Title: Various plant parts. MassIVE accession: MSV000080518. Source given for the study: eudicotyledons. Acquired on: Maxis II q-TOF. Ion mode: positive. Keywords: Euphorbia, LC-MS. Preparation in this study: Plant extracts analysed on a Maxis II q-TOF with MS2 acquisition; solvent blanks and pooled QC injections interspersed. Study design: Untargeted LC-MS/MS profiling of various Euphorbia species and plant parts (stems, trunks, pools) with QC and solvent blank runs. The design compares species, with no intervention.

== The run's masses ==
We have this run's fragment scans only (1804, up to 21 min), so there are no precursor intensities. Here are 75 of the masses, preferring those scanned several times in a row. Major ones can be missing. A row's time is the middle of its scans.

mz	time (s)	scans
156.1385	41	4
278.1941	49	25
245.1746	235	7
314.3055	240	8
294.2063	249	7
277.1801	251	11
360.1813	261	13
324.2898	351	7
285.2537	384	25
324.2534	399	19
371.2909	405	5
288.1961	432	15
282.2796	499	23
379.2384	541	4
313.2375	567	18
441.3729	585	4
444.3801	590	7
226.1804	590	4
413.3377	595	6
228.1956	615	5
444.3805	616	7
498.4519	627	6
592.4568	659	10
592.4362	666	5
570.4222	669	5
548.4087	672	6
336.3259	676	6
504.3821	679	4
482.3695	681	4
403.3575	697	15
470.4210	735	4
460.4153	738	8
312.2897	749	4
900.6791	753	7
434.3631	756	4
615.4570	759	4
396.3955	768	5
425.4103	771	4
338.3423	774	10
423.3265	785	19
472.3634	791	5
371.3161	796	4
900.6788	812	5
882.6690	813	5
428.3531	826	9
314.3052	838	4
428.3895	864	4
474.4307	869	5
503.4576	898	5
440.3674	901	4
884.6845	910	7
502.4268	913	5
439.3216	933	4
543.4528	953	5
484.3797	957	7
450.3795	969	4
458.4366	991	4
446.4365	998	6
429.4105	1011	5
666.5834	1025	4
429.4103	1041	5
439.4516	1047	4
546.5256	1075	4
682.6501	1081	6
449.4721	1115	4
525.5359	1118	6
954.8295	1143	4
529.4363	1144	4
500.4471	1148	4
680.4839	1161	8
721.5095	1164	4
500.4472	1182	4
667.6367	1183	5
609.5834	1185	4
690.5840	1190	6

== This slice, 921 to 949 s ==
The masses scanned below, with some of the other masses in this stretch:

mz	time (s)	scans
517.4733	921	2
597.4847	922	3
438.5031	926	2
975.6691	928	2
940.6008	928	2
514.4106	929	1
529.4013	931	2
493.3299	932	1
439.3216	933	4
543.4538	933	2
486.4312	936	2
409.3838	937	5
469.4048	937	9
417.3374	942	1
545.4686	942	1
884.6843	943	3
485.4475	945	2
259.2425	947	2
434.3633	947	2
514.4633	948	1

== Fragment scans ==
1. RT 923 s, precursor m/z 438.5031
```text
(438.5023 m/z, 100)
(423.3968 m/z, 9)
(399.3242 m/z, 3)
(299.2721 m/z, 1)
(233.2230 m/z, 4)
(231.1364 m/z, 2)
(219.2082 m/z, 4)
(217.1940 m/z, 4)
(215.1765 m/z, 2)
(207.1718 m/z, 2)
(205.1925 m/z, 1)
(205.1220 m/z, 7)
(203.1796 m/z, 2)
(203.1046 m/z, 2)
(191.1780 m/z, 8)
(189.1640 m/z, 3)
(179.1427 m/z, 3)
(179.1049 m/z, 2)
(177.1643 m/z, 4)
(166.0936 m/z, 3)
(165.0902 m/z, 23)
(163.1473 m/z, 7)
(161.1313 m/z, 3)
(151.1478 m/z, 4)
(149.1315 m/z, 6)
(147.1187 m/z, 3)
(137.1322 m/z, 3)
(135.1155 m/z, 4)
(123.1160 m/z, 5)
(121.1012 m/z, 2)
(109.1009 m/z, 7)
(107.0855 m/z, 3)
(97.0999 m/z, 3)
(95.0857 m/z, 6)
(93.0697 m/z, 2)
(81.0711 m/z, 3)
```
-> Fragments with one fitting formula: 151.1478 C11H19+, 109.1009 C8H13+, 107.0855 C8H11+, 95.0857 C7H11+, 93.0697 C7H9+.

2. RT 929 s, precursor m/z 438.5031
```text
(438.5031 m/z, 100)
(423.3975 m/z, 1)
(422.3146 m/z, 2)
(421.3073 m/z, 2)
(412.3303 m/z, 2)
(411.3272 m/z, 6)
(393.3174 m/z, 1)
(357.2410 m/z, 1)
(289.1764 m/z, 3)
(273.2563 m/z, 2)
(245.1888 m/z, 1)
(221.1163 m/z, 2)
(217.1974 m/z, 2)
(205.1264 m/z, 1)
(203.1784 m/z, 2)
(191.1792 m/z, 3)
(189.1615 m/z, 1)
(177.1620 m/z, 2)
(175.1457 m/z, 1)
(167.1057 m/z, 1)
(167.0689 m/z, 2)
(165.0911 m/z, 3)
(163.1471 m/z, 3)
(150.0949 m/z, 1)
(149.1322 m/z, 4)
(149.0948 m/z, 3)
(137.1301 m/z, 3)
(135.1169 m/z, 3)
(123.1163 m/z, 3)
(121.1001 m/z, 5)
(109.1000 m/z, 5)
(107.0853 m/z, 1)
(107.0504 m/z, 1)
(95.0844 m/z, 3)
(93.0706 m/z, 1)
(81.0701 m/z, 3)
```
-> Fragments with one fitting formula: 107.0853 C8H11+, 93.0706 C7H9+, 81.0701 C6H9+.

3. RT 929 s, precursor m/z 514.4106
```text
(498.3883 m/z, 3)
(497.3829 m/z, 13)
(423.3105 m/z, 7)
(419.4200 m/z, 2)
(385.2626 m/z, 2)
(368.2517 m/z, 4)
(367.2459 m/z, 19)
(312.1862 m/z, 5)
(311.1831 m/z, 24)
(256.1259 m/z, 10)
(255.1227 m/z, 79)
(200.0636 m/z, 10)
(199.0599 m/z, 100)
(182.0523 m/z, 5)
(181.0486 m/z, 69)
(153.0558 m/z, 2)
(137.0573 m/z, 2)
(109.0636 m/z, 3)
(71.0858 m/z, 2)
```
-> Likely formula C29H52O6 ([M+NH4]+, ion C29H56NO6+). Confidence 0.73.
Annotated peaks: m/z 497.3829 C29H53O6+ (NH3 lost); m/z 255.1227 C13H19O5+; m/z 199.0599 C9H11O5+; m/z 181.0486 C9H9O4+

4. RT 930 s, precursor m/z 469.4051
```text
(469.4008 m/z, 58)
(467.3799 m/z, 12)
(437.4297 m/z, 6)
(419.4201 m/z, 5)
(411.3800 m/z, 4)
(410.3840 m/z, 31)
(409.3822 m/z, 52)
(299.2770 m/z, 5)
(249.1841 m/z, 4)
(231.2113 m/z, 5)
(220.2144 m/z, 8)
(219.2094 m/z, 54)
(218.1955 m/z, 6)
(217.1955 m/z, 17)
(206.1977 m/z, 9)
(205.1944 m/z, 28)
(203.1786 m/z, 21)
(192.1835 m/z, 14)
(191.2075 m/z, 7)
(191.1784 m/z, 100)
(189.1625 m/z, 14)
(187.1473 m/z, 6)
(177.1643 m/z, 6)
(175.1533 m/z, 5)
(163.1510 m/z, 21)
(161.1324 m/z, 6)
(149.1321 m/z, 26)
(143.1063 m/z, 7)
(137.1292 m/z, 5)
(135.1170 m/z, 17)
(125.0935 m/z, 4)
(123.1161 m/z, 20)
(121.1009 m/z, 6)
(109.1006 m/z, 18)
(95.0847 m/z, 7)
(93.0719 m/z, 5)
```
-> Likely formula C32H52O2 ([M+H]+, ion C32H53O2+). Confidence 0.74. Likely class: Prenol lipids.
Possible structures for C32H52O2 [M+H]+ (probability): beta-amyrin acetate, CC(=O)OC1CCC2(C)C(CCC3(C)C2CC=C2C4CC(C)(C)CCC4(C)CCC23C)C1(C)C 5%; CC(=O)OC1CCC2(C)C(CCC3(C)C2CC=C2C4C(C)C(C)CCC4(C)CCC23C)C1(C)C 5%; not listed 90%
Annotated peaks: m/z 469.4008 C32H53O2+ precursor; m/z 409.3822 C30H49+ (C2H4O2 lost); m/z 249.1841 C16H25O2+; m/z 231.2113 C17H27+; m/z 219.2094 C16H27+; m/z 217.1955 C16H25+; m/z 205.1944 C15H25+; m/z 203.1786 C15H23+; m/z 189.1625 C14H21+; m/z 187.1473 C14H19+; m/z 177.1643 C13H21+; m/z 161.1324 C12H17+; m/z 143.1063 C8H15O2+; m/z 109.1006 C8H13+; m/z 95.0847 C7H11+

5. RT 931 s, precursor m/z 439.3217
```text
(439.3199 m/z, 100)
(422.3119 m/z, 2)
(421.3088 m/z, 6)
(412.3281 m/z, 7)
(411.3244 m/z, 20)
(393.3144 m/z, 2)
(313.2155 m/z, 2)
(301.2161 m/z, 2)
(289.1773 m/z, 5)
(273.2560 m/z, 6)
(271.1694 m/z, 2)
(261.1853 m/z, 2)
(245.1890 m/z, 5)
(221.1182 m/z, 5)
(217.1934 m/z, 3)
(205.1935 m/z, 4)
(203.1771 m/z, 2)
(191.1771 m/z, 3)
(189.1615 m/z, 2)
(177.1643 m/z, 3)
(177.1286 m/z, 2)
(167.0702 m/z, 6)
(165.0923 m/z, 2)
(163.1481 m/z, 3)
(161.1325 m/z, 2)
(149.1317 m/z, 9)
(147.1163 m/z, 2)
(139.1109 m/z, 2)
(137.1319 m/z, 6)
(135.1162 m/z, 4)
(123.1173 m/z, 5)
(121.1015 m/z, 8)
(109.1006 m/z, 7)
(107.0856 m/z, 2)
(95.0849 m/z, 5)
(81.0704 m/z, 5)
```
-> Ion formula C29H43O3+; adduct and structure open. Confidence 1.00.
Annotated peaks: m/z 439.3199 C29H43O3+ precursor; m/z 421.3088 C29H41O2+ (H2O lost); m/z 411.3244 C28H43O2+ (CO lost); m/z 393.3144 C28H41O+ (CH2O2 lost); m/z 313.2155 C21H29O2+; m/z 301.2161 C20H29O2+; m/z 273.2560 C20H33+; m/z 271.1694 C18H23O2+; m/z 261.1853 C17H25O2+; m/z 245.1890 C17H25O+; m/z 221.1182 C13H17O3+; m/z 177.1643 C13H21+; m/z 167.0702 C9H11O3+; m/z 161.1325 C12H17+; m/z 147.1163 C11H15+; m/z 139.1109 C9H15O+; m/z 109.1006 C8H13+; m/z 107.0856 C8H11+; m/z 95.0849 C7H11+; m/z 81.0704 C6H9+

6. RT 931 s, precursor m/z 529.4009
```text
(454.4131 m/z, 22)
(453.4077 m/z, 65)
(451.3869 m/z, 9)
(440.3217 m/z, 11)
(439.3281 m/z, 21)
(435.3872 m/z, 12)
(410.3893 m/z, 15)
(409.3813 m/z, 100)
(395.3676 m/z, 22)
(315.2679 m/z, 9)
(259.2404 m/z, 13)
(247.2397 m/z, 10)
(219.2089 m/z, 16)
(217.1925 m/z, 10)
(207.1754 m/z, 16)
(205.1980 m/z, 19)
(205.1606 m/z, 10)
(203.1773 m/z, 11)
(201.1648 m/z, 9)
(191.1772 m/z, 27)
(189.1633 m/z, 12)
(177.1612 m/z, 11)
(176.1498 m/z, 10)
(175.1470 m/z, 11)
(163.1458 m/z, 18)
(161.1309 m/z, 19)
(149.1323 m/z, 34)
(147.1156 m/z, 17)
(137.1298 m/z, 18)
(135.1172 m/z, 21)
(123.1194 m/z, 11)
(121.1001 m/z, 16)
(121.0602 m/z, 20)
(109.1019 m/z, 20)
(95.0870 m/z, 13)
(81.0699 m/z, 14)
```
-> Ion formula probably C32H53N2O4+. Confidence 0.61.
Annotated peaks: m/z 435.3872 C31H49N+•; m/z 410.3893 C30H50+•; m/z 409.3813 C30H49+; m/z 395.3676 C29H47+; m/z 315.2679 C22H35O+; m/z 259.2404 C19H31+; m/z 189.1633 C14H21+; m/z 175.1470 C13H19+; m/z 147.1156 C11H15+; m/z 121.0602 C3H9N2O3+; m/z 109.1019 C8H13+; m/z 81.0699 C6H9+

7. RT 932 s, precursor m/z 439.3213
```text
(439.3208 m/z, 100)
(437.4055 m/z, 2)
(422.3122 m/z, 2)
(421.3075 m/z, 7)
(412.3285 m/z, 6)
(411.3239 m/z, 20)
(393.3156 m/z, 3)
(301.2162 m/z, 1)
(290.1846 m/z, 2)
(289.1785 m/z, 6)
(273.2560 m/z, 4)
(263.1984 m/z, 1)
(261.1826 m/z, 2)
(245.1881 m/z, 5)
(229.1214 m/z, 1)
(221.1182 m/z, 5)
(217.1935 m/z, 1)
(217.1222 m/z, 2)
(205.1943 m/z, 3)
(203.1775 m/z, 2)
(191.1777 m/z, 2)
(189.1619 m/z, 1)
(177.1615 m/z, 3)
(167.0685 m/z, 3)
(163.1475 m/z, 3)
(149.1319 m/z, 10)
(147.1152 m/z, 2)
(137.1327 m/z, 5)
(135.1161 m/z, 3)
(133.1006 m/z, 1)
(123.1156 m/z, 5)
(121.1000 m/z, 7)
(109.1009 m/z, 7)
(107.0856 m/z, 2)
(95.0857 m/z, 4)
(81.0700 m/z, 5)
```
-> Ion formula C29H43O3+; adduct and structure open. Confidence 1.00.
Possible structures for C29H42O3 [M+H]+ (probability): CC(C)=CCCC(C)=CCCC(C)=CCCC1(C)CCc2c(C=O)c(O)c(C)c(C)c2O1 17%; CC(C)=CCCC(C)=CCCC(C)=CCCC1(C)CCc2c(C)c(OC=O)cc(C)c2O1 3%; CC(C)=CCCC(C)=CCCC(C)=CCCC1(C)CCc2c(C)c(O)c(C=O)c(C)c2O1 3%; not listed 77%
Annotated peaks: m/z 439.3208 C29H43O3+ precursor; m/z 421.3075 C29H41O2+ (H2O lost); m/z 411.3239 C28H43O2+ (CO lost); m/z 393.3156 C28H41O+ (CH2O2 lost); m/z 301.2162 C20H29O2+; m/z 289.1785 C18H25O3+; m/z 273.2560 C20H33+; m/z 229.1214 C15H17O2+; m/z 221.1182 C13H17O3+; m/z 217.1222 C14H17O2+; m/z 205.1943 C15H25+; m/z 133.1006 C10H13+; m/z 109.1009 C8H13+; m/z 107.0856 C8H11+; m/z 95.0857 C7H11+; m/z 81.0700 C6H9+

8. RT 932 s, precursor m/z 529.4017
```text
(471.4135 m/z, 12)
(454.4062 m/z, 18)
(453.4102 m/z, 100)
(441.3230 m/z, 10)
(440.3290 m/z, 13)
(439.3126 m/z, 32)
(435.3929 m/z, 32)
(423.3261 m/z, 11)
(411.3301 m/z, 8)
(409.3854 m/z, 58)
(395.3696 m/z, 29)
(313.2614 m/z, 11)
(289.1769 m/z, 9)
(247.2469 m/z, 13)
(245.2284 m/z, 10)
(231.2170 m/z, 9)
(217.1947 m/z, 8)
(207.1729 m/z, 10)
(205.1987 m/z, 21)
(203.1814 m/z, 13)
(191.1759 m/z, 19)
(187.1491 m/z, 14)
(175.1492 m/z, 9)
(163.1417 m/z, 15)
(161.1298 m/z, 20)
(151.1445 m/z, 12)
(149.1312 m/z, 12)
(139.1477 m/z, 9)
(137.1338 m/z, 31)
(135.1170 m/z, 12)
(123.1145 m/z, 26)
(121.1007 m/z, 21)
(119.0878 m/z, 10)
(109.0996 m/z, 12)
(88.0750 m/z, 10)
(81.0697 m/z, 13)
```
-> Fragments with one fitting formula: 139.1477 C10H19+, 88.0750 C4H10NO+, 81.0697 C6H9+.

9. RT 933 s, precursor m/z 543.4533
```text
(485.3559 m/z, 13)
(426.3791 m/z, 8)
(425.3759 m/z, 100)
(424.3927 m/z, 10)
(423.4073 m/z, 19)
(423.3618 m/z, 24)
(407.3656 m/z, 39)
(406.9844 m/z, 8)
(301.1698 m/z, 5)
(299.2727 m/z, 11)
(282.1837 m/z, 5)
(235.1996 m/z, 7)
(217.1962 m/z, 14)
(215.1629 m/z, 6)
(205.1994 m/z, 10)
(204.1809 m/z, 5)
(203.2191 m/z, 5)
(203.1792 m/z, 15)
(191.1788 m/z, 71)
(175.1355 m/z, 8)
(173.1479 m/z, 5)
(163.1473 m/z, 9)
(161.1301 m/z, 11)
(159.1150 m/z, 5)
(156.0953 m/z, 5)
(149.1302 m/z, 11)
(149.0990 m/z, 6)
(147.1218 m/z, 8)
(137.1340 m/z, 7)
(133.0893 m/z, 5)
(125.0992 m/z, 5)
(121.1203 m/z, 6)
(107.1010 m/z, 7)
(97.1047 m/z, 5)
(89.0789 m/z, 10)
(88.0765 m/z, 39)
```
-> Fragments with one fitting formula: 88.0765 C4H10NO+. Tentative formulas, best first: C34H59N2O3+ 0.44.

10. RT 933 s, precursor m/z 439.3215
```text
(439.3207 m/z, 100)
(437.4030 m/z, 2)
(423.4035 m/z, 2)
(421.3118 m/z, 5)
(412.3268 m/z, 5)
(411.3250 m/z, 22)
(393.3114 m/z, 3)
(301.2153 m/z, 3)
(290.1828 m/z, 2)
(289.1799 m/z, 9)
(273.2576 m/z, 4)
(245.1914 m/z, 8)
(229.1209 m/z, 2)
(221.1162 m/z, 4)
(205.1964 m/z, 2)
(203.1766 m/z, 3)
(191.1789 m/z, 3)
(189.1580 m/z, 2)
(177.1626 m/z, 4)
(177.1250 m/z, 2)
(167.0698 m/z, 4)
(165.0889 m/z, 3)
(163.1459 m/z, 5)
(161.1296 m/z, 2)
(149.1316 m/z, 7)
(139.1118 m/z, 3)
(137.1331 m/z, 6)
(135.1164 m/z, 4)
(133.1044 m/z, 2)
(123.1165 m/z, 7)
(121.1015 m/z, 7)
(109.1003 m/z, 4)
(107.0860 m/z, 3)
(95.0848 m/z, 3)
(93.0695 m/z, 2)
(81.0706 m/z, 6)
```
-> Ion formula C29H43O3+; adduct and structure open. Confidence 1.00.
Possible structures for C29H42O3 [M+H]+ (probability): CC(C)=CCCC(C)=CCCC(C)=CCCC1(C)CCc2c(C=O)c(O)c(C)c(C)c2O1 17%; CC(C)=CCCC(C)=CCCC(C)=CCCC1(C)CCc2c(C)c(OC=O)cc(C)c2O1 3%; CC(C)=CCCC(C)=CCCC(C)=CCCC1(C)CCc2c(C)c(O)c(C=O)c(C)c2O1 3%; not listed 77%
Annotated peaks: m/z 439.3207 C29H43O3+ precursor; m/z 421.3118 C29H41O2+ (H2O lost); m/z 411.3250 C28H43O2+ (CO lost); m/z 301.2153 C20H29O2+; m/z 289.1799 C18H25O3+; m/z 273.2576 C20H33+; m/z 229.1209 C15H17O2+; m/z 221.1162 C13H17O3+; m/z 177.1626 C13H21+; m/z 167.0698 C9H11O3+; m/z 139.1118 C9H15O+; m/z 109.1003 C8H13+; m/z 107.0860 C8H11+; m/z 95.0848 C7H11+; m/z 93.0695 C7H9+; m/z 81.0706 C6H9+

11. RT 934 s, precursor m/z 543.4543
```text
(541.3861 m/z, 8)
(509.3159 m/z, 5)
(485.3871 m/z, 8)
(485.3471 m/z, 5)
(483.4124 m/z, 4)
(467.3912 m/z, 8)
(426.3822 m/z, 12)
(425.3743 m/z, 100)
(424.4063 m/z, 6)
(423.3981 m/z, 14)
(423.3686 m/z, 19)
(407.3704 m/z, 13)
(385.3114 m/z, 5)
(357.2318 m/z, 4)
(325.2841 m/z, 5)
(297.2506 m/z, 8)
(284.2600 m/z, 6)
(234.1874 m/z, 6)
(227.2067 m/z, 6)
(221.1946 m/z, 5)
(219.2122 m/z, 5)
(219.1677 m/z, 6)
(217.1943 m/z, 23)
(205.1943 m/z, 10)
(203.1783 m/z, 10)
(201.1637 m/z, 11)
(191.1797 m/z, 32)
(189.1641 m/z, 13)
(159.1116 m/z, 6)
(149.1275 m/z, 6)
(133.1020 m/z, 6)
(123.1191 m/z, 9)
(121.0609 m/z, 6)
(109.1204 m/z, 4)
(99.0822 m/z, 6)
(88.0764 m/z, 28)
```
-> Fragments with one fitting formula: 88.0764 C4H10NO+. Tentative formulas, best first: C34H59N2O3+ 0.13.

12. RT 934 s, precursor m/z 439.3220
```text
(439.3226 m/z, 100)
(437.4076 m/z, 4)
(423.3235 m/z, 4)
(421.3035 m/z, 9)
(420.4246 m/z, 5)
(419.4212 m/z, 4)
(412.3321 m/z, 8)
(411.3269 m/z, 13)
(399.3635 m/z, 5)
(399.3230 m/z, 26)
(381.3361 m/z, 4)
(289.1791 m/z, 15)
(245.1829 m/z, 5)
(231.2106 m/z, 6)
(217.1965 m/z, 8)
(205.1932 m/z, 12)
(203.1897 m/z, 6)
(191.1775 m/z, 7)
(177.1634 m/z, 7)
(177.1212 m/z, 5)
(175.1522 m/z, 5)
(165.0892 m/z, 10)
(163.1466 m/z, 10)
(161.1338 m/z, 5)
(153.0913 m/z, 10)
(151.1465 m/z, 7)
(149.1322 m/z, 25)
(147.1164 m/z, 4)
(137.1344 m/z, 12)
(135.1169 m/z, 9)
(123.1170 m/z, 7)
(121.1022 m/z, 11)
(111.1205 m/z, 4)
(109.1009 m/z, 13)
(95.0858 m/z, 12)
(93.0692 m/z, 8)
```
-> Ion formula C29H43O3+; adduct and structure open. A better scan would help confirm this.

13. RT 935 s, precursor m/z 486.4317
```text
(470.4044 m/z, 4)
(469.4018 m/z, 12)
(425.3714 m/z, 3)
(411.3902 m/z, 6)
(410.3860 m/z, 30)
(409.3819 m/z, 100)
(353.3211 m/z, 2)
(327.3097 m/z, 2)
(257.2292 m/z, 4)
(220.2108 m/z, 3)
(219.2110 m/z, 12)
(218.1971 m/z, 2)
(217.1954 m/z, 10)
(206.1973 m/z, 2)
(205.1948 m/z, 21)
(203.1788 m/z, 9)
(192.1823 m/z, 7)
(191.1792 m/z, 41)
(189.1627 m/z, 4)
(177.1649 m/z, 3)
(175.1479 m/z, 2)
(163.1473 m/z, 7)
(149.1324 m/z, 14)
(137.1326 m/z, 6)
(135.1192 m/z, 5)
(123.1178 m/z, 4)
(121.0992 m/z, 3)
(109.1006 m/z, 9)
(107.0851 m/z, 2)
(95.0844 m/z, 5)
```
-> Likely formula C32H52O2 ([M+NH4]+, ion C32H56NO2+). Confidence 0.93. Likely class: Prenol lipids.
Possible structures for C32H52O2 [M+NH4]+ (probability): lupeol acetate, C=C(C)C1CCC2(C)CCC3(C)C(CCC4C5(C)CCC(OC(C)=O)C(C)(C)C5CCC43C)C12 19%; taraxasterol acetate, C=C1CCC2(C)CCC3(C)C(CCC4C5(C)CCC(OC(C)=O)C(C)(C)C5CCC43C)C2C1C 12%; Germanicol acetate, CC(=O)OC1CCC2(C)C(CCC3(C)C2CCC2C4=CC(C)(C)CCC4(C)CCC23C)C1(C)C 9%; not listed 60%
Annotated peaks: m/z 469.4018 C32H53O2+ (NH3 lost); m/z 409.3819 C30H49+ (C2H7NO2 lost); m/z 219.2110 C16H27+; m/z 217.1954 C16H25+; m/z 205.1948 C15H25+; m/z 203.1788 C15H23+; m/z 109.1006 C8H13+

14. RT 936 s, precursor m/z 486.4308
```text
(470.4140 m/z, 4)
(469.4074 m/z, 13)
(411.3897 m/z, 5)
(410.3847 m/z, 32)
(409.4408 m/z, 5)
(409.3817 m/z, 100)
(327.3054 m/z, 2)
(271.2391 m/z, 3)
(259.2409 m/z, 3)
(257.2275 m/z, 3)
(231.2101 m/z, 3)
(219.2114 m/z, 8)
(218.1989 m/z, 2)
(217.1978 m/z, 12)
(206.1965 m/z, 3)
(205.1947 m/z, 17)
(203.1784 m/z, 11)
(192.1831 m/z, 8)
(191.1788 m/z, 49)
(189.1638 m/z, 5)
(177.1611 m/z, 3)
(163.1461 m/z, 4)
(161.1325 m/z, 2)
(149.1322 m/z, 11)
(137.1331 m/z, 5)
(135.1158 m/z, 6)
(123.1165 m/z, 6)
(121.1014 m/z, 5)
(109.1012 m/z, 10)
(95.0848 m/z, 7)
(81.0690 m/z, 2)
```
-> Likely formula C32H52O2 ([M+NH4]+, ion C32H56NO2+). Confidence 0.93. Likely class: Prenol lipids.
Possible structures for C32H52O2 [M+NH4]+ (probability): lupeol acetate, C=C(C)C1CCC2(C)CCC3(C)C(CCC4C5(C)CCC(OC(C)=O)C(C)(C)C5CCC43C)C12 19%; taraxasterol acetate, C=C1CCC2(C)CCC3(C)C(CCC4C5(C)CCC(OC(C)=O)C(C)(C)C5CCC43C)C2C1C 12%; Germanicol acetate, CC(=O)OC1CCC2(C)C(CCC3(C)C2CCC2C4=CC(C)(C)CCC4(C)CCC23C)C1(C)C 9%; not listed 60%
Annotated peaks: m/z 409.3817 C30H49+ (C2H7NO2 lost); m/z 219.2114 C16H27+; m/z 205.1947 C15H25+; m/z 203.1784 C15H23+; m/z 189.1638 C14H21+; m/z 109.1012 C8H13+; m/z 95.0848 C7H11+

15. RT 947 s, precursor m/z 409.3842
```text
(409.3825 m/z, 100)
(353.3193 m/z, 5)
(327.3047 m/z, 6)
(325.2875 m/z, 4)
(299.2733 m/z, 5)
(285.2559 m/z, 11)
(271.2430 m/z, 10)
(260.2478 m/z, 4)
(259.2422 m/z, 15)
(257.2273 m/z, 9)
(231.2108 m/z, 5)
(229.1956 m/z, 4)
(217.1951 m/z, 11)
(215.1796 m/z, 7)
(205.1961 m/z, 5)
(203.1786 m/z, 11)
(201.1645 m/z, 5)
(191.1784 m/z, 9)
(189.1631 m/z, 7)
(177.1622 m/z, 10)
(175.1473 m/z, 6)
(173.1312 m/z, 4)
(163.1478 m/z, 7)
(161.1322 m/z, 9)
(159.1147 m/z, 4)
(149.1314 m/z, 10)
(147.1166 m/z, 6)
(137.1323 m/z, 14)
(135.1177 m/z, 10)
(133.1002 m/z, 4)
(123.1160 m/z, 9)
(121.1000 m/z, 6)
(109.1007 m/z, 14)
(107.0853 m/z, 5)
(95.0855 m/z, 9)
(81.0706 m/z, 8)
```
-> Ion formula C30H49+; adduct and structure open. Confidence 0.99.
Annotated peaks: m/z 409.3825 C30H49+ precursor; m/z 353.3193 C26H41+ (C4H8 lost); m/z 327.3047 C24H39+ (C6H10 lost); m/z 325.2875 C24H37+ (C6H12 lost); m/z 299.2733 C22H35+; m/z 285.2559 C21H33+; m/z 271.2430 C20H31+; m/z 259.2422 C19H31+; m/z 257.2273 C19H29+; m/z 231.2108 C17H27+; m/z 229.1956 C17H25+; m/z 217.1951 C16H25+; m/z 215.1796 C16H23+; m/z 203.1786 C15H23+; m/z 201.1645 C15H21+; m/z 189.1631 C14H21+; m/z 175.1473 C13H19+; m/z 173.1312 C13H17+; m/z 161.1322 C12H17+; m/z 147.1166 C11H15+; m/z 133.1002 C10H13+; m/z 109.1007 C8H13+; m/z 107.0853 C8H11+; m/z 95.0855 C7H11+; m/z 81.0706 C6H9+

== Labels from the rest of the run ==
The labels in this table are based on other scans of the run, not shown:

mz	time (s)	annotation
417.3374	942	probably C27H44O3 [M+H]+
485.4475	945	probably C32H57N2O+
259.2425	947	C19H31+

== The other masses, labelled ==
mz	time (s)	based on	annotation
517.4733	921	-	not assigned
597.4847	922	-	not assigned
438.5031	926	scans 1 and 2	not assigned
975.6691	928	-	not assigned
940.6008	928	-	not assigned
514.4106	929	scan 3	probably C29H52O6 [M+NH4]+
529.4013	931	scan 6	tentatively C32H53N2O4+
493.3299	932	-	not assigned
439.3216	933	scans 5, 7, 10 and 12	C29H43O3+
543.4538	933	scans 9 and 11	not assigned
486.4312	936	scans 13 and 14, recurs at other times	probably C32H52O2 [M+NH4]+ (perhaps background, or a peak's tail)
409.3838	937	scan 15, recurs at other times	C30H49+ (perhaps background, or a peak's tail)
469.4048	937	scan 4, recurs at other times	probably C32H52O2 [M+H]+ (perhaps background, or a peak's tail)
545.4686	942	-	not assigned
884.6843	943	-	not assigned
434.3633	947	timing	probably [M+NH4]+ of the molecule that gives 417.3374 (C27H44O3)
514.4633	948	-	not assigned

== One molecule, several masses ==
- At 942 s, 2 masses probably come from one molecule, C27H44O3: 417.3374 [M+H]+ and 434.3633 [M+NH4]+.